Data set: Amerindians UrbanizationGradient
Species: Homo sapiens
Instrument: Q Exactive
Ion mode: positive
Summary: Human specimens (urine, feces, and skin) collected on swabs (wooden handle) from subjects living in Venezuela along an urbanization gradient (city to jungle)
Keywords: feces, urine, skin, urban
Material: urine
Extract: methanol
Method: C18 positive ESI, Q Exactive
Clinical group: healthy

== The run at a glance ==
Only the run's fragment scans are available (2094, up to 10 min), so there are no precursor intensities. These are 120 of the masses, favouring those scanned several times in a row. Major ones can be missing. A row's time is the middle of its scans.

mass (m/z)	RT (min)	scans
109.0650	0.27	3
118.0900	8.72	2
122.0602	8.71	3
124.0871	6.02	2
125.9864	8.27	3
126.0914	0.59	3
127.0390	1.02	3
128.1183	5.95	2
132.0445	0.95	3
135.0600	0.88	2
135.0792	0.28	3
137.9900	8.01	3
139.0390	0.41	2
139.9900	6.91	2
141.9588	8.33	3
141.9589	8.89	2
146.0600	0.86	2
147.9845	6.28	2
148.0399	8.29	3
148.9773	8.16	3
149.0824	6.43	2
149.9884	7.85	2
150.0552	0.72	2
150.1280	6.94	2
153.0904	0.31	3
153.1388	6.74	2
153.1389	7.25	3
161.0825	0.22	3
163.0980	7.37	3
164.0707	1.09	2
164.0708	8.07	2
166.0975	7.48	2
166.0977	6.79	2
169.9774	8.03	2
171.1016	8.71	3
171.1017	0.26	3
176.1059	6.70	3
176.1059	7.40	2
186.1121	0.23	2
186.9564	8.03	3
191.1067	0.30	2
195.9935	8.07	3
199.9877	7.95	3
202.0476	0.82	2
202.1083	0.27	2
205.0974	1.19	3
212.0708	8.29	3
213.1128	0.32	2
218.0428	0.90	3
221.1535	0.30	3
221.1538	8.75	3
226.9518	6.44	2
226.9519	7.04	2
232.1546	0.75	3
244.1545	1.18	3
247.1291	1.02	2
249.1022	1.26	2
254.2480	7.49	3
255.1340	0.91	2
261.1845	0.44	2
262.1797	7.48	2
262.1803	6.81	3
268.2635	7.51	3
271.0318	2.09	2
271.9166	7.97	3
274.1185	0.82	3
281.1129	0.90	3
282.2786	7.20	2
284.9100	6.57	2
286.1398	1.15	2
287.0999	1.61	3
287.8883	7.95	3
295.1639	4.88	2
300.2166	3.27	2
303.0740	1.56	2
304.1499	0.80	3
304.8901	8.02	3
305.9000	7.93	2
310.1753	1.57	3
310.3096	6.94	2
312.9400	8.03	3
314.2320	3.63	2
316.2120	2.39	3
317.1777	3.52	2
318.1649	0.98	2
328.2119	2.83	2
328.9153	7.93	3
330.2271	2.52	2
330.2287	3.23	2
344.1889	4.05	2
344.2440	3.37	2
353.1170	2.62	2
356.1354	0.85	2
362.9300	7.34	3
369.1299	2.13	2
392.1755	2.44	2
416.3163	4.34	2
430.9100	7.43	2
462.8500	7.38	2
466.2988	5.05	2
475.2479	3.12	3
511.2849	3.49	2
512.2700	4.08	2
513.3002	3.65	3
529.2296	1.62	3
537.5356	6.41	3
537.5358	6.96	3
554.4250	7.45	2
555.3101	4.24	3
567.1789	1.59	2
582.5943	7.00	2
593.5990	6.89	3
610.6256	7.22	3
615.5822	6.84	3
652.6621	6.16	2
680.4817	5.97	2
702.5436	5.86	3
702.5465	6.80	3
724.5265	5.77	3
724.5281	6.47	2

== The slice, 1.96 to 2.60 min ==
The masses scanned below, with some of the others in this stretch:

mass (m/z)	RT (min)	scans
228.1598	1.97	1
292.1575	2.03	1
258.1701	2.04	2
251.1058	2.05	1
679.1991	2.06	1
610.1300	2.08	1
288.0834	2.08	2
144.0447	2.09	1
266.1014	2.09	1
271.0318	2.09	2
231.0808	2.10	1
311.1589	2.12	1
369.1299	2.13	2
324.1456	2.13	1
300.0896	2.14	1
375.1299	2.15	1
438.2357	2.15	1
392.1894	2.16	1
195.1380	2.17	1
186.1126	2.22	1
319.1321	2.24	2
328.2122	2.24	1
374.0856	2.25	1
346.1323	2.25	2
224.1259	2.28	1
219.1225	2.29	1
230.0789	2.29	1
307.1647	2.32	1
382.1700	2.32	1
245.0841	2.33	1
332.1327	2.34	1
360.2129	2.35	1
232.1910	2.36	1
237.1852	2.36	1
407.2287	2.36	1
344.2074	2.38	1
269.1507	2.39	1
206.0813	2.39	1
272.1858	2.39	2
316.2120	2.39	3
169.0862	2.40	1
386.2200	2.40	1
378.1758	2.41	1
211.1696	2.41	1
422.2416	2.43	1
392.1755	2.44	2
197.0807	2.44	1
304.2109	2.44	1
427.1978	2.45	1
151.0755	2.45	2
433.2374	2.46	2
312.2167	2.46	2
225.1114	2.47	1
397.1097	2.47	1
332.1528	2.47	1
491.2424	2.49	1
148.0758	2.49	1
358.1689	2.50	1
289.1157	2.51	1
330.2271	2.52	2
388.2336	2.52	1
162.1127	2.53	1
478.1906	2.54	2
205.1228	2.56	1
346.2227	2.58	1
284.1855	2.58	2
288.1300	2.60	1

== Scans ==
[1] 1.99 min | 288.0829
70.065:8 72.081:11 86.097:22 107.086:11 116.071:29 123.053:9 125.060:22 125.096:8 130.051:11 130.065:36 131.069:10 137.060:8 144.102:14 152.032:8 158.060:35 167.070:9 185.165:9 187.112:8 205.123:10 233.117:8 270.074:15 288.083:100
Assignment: Formula C10H13N3O7 ([M+H]+), rings plus double bonds: 6. No structure assigned.

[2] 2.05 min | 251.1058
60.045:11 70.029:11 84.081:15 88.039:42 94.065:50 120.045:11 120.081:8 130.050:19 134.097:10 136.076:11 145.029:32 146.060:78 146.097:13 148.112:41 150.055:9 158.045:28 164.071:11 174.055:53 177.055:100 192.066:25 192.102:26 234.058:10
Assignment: Small ions: 148.112 C10H14N+, 130.050 C5H8NO3+, 94.065 C6H8N+, 88.039 C3H6NO2+, 84.081 C5H10N+.

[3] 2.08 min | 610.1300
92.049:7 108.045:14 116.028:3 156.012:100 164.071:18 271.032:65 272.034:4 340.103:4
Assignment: Small ions: 108.045 C6H6NO+, 92.049 C6H6N+.

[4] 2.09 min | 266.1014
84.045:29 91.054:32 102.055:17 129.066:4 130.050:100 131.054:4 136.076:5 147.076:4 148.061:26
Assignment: Assigned product ions: 130.050 C5H8NO3+, 91.054 C7H7+. C13H15NO5, seen as [M+H]+. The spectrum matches N-Phenylacetylglutamic acid, O=C(O)CCC(NC(=O)Cc1ccccc1)C(=O)O (MSI level 2). Belongs to Organic acids and derivatives / Carboxylic acids and derivatives.

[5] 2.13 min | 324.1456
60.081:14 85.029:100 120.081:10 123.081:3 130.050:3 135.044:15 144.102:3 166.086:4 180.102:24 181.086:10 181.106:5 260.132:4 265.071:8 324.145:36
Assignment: Assigned ions: 180.102 C10H14NO2+, 135.044 C8H7O2+, 85.029 C4H5O2+, 60.081 C3H10N+. The ion is C16H22NO6+.

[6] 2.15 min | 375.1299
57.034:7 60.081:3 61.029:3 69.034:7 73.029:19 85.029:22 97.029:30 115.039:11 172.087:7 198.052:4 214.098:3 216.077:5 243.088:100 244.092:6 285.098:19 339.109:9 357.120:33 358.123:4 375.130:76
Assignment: Fragments: 357.120 C17H17N4O5+, 97.029 C5H5O2+. Ion C17H19N4O6+, likely [M+H]+ of C17H18N4O6; structure open. Class: Pteridines and derivatives.

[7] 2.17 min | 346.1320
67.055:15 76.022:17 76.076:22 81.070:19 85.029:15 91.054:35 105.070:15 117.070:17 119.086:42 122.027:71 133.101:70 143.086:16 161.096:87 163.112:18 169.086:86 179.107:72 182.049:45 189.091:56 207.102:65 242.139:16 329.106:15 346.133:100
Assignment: Assigned product ions: 179.107 C11H15O2+, 169.086 C9H13O3+, 161.096 C11H13O+, 122.027 C3H8NO2S+. Ion C15H24NO6S+, likely [M+H]+ of C15H23NO6S; structure open.

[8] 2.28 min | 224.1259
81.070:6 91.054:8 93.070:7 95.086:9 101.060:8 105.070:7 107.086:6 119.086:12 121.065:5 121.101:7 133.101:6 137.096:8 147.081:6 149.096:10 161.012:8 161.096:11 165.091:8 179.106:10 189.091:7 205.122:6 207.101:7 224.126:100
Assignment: The ion is C10H19NNaO3+. Another ion of the same compound would help confirm this.

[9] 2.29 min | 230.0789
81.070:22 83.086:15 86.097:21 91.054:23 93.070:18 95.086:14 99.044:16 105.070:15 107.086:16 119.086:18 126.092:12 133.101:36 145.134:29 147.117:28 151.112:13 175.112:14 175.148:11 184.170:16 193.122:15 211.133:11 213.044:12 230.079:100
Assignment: Ion C11H13NNaO3+, likely [M+Na]+ of C11H13NO3; structure open. Another ion of the same compound would help confirm this.

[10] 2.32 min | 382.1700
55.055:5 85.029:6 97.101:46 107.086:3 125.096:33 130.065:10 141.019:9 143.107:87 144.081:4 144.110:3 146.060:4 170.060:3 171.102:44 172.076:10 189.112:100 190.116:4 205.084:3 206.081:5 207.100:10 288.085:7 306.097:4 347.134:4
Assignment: Fragments: 189.112 C9H17O4+, 172.076 C11H10NO+, 171.102 C9H15O3+, 143.107 C8H15O2+, 125.096 C8H13O+, 97.101 C7H13+. Ion C15H28NO10+, likely [M+NH4]+ of C15H24O10; structure open.

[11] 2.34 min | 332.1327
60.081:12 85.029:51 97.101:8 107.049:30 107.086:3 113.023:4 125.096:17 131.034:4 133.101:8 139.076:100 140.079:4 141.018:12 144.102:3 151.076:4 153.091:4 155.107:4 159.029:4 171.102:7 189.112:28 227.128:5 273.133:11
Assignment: Ion C14H22NO8+, likely [M+NH4]+ of C14H18O8; structure open. Class: Organooxygen compounds.

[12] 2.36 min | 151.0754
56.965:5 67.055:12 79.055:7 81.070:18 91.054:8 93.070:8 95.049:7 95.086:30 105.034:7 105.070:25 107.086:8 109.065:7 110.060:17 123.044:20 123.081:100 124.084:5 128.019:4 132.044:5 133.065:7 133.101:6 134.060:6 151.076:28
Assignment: The ion is C9H11O2+. Possibly formed in the source.

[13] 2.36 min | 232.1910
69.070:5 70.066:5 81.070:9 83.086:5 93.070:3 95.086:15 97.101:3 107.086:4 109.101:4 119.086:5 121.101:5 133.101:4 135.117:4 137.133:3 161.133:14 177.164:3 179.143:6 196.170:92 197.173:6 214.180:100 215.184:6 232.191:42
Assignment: Fragment formulas: 214.180 C12H24NO2+, 196.170 C12H22NO+, 95.086 C7H11+. Ion C12H26NO3+, likely [M+H]+ of C12H25NO3; structure open.

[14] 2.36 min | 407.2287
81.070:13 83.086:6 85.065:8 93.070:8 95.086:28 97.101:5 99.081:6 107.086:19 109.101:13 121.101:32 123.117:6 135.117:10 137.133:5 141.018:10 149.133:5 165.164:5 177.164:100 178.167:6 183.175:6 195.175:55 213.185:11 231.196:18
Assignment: Fragment formulas: 195.175 C13H23O+, 177.164 C13H21+, 121.101 C9H13+, 95.086 C7H11+. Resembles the [M+H]+ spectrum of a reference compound (CC(O)CCC1C(COC2OC(CO)C(O)C(O)C2O)CC(O)CC1(C)C, m/z 393.2483); the precursor differs by +O -H2. Likely C19H34O9, observed as [M+H]+. Suggests CH2 oxidized to a carbonyl.

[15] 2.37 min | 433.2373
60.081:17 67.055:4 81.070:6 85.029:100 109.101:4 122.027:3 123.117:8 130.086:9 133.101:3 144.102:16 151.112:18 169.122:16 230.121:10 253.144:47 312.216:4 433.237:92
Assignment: Assigned ions: 253.144 C14H21O4+, 151.112 C10H15O+, 85.029 C4H5O2+, 60.081 C3H10N+. Ion C20H37N2O6S+, likely [M+H]+ of C20H36N2O6S; structure open.
Candidates for C20H36N2O6S [M+H]+, with the chance of each:
  CCCCCC=CC(CC(=O)OC(CC(=O)[O-])C[N+](C)(C)C)SCC(N)C(=O)O (in silico) 14%
  CCCCCC=CC(CC(=O)OC(CCC(=O)[O-])[N+](C)(C)C)SCC(N)C(=O)O (in silico) 3%
  other 83%

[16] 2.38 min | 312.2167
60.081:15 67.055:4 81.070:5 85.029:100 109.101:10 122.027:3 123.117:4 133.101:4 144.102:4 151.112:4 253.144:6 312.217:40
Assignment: Assigned ions: 85.029 C4H5O2+, 60.081 C3H10N+. [M+H]+ of CAR 10:2, C17H29NO4 (rule-based lipid annotation).

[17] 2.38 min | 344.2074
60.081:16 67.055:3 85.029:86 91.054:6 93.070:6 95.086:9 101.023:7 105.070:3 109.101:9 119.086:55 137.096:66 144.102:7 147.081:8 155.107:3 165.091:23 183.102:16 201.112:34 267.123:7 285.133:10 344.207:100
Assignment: Fragment formulas: 137.096 C9H13O+, 119.086 C9H11+, 85.029 C4H5O2+. CAR 10:2;O2, C17H29NO6, [M+H]+; acylcarnitine by its class-specific fragments.

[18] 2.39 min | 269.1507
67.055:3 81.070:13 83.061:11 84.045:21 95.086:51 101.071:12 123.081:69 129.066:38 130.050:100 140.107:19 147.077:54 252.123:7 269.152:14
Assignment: Assigned product ions: 147.077 C5H11N2O3+, 130.050 C5H8NO3+, 129.066 C5H9N2O2+, 123.081 C8H11O+, 95.086 C7H11+, 84.045 C4H6NO+. Ion C13H21N2O4+, likely [M+H]+ of C13H20N2O4; structure open. Class: Carboxylic acids and derivatives.

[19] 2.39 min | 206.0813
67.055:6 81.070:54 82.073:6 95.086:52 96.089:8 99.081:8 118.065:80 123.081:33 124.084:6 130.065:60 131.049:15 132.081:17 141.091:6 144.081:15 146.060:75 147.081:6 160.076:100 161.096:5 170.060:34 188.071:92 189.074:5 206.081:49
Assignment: C11H11NO3, [M+H]+: Indolelactic acid or an isomer (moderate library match). O=C(O)C(O)Cc1c[nH]c2ccccc12. Compound class: Indoles and derivatives.

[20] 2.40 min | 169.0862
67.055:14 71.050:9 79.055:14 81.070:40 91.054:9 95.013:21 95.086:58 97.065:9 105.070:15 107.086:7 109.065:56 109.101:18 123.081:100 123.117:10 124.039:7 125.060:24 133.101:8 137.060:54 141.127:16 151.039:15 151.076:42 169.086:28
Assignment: The ion is C9H13O3+.
Candidates for C9H12O3 [M+H]+, with the chance of each:
  3-methyl-2-(3-oxobutyl)-2H-furan-5-one, CC(=O)CCC1OC(=O)C=C1C 9%
  Epoxyoxophorone, CC1(C)CC(=O)C2OC2(C)C1=O 4%
  2-(3-oxobutyl)cyclopentane-1,3-dione, CC(=O)CCC1C(=O)CCC1=O 3%
  CC(=O)CCC1=C(C)COC1=O (in silico) 3%
  other 81%

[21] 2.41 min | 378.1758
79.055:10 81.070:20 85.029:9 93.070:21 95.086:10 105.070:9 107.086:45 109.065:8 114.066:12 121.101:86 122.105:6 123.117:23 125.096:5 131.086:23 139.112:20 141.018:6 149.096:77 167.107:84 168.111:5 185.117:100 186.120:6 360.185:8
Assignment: Assigned product ions: 185.117 C10H17O3+, 167.107 C10H15O2+, 149.096 C10H13O+, 121.101 C9H13+. Ion C16H28NO9+, likely [M+NH4]+ of C16H24O9; structure open.

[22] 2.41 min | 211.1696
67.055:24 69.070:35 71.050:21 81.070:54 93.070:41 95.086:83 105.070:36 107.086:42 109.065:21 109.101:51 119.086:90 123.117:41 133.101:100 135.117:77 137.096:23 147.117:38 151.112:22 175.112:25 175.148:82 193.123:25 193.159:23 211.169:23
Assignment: Fragments: 175.148 C13H19+, 135.117 C10H15+, 133.101 C10H13+, 95.086 C7H11+. The ion is C13H23O2+.

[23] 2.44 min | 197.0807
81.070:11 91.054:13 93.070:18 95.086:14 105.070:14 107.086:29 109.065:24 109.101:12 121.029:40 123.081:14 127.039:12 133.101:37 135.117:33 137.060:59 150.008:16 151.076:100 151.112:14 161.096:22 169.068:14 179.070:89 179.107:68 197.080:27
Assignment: Fragment formulas: 179.070 C10H11O3+, 151.076 C9H11O2+, 137.060 C8H9O2+. Ion C10H13O4+, likely [M+H]+ of C10H12O4; structure open.
Candidates for C10H12O4 [M+H]+, with the chance of each:
  Xanthoxylin, COc1cc(O)c(C(C)=O)c(OC)c1 7%
  3-(3-hydroxy-5-methoxyphenyl)propanoic acid, COc1cc(O)cc(CCC(=O)O)c1 4%
  2-acetyl-2,3,4,5-tetrahydrooxonine-6,9-dione, CC(=O)C1CCCC(=O)C=CC(=O)O1 4%
  COC1=C(CO)C(=O)C(C)=C(C)C1=O 3%
  2-(3,5-dimethoxyphenyl)acetic acid, COc1cc(CC(=O)O)cc(OC)c1 3%
  other 79%

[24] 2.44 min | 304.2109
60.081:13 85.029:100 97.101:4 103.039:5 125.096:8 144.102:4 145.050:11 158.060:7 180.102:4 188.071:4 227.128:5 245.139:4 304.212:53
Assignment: Assigned ions: 145.050 C6H9O4+, 125.096 C8H13O+, 85.029 C4H5O2+, 60.081 C3H10N+. Fragments are those of a acylcarnitine. Mass fits CAR 8:0;O, C15H29NO5, as [M+H]+. The places of the oxygens and of any double bond are not determined.

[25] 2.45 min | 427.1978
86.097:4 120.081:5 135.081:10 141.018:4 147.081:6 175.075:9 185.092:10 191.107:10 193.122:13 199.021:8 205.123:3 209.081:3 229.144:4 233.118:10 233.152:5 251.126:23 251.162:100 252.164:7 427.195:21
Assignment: Small ions: 135.081 C9H11O+, 120.081 C8H10N+.

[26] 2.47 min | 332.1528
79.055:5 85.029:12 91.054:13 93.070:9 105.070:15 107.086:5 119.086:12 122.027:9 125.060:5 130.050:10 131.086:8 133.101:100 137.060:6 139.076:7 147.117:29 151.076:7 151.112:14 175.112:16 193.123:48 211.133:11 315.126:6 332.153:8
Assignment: Assigned ions: 193.123 C12H17O2+, 147.117 C11H15+, 133.101 C10H13+. The ion is C15H26NO5S+.

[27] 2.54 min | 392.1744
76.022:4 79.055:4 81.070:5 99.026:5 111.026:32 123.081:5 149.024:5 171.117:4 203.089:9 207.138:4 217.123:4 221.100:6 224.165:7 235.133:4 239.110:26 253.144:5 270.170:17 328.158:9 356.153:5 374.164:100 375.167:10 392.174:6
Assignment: The ion is C17H30NO7S+. Another ion of the same compound would help confirm this.

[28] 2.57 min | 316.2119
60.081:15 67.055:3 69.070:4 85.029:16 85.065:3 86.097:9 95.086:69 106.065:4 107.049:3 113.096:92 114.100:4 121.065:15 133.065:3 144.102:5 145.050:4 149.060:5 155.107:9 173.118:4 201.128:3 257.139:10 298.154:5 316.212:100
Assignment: Fragments: 113.096 C7H13O+, 95.086 C7H11+, 85.029 C4H5O2+. Ion C16H30NO5+, likely [M+H]+ of C16H29NO5; structure open.

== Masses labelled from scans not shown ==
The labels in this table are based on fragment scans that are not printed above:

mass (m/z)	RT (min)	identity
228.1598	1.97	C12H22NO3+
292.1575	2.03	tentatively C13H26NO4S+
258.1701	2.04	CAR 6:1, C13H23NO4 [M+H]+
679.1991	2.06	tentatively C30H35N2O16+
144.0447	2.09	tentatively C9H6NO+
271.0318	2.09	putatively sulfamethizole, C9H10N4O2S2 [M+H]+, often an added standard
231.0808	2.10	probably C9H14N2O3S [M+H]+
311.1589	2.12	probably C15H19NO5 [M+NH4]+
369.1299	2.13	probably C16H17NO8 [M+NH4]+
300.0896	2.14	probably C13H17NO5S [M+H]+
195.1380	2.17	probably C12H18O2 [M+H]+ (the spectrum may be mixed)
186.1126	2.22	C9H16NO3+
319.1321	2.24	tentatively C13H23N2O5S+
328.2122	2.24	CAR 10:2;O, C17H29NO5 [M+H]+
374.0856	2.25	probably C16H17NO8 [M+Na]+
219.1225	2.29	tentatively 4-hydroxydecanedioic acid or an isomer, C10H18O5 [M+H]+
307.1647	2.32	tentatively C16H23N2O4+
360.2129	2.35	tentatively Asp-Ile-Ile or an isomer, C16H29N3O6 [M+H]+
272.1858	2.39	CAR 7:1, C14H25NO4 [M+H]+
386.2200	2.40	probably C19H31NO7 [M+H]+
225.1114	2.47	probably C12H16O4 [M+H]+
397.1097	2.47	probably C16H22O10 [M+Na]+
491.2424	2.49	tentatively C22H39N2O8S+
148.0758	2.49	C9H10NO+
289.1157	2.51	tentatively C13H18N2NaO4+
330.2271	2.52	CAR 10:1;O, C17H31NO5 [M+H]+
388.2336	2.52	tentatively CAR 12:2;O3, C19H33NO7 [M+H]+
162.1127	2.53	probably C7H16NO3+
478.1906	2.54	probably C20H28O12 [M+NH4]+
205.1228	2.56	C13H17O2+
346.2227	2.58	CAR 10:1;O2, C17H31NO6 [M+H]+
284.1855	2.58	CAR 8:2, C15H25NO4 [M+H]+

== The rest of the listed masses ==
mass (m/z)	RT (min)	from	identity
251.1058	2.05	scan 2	unlabelled
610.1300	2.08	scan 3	unlabelled
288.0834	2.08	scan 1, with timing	probably C10H13N3O7 [M+H]+, though it may just be [M+Na]+ of the molecule that gives 266.1014 (putatively N-Phenylacetylglutamic acid)
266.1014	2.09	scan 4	putatively N-Phenylacetylglutamic acid, C13H15NO5 [M+H]+
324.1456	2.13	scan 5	C16H22NO6+
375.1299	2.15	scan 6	probably C17H18N4O6 [M+H]+
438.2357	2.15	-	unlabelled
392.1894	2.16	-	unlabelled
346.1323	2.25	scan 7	probably C15H23NO6S [M+H]+
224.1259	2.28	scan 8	probably C10H19NNaO3+
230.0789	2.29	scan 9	probably C11H13NO3 [M+Na]+
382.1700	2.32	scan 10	probably C15H24O10 [M+NH4]+
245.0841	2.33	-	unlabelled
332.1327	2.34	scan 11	probably C14H18O8 [M+NH4]+
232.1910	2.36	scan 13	probably C12H25NO3 [M+H]+
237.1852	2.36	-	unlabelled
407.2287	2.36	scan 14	probably C19H34O9 [M+H]+
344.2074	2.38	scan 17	CAR 10:2;O2, C17H29NO6 [M+H]+
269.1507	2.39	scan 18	probably C13H20N2O4 [M+H]+
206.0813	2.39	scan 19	tentatively Indolelactic acid or an isomer, C11H11NO3 [M+H]+
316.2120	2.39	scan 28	probably C16H29NO5 [M+H]+
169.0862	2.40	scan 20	C9H13O3+
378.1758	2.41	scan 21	probably C16H24O9 [M+NH4]+
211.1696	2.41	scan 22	C13H23O2+
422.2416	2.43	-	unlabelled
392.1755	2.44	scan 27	probably C17H30NO7S+
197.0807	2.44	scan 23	probably C10H12O4 [M+H]+
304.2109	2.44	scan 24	CAR 8:0;O, C15H29NO5 [M+H]+
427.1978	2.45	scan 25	unlabelled
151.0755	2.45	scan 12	C9H11O2+
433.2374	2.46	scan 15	probably C20H36N2O6S [M+H]+
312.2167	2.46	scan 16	CAR 10:2, C17H29NO4 [M+H]+
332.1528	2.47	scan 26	C15H26NO5S+
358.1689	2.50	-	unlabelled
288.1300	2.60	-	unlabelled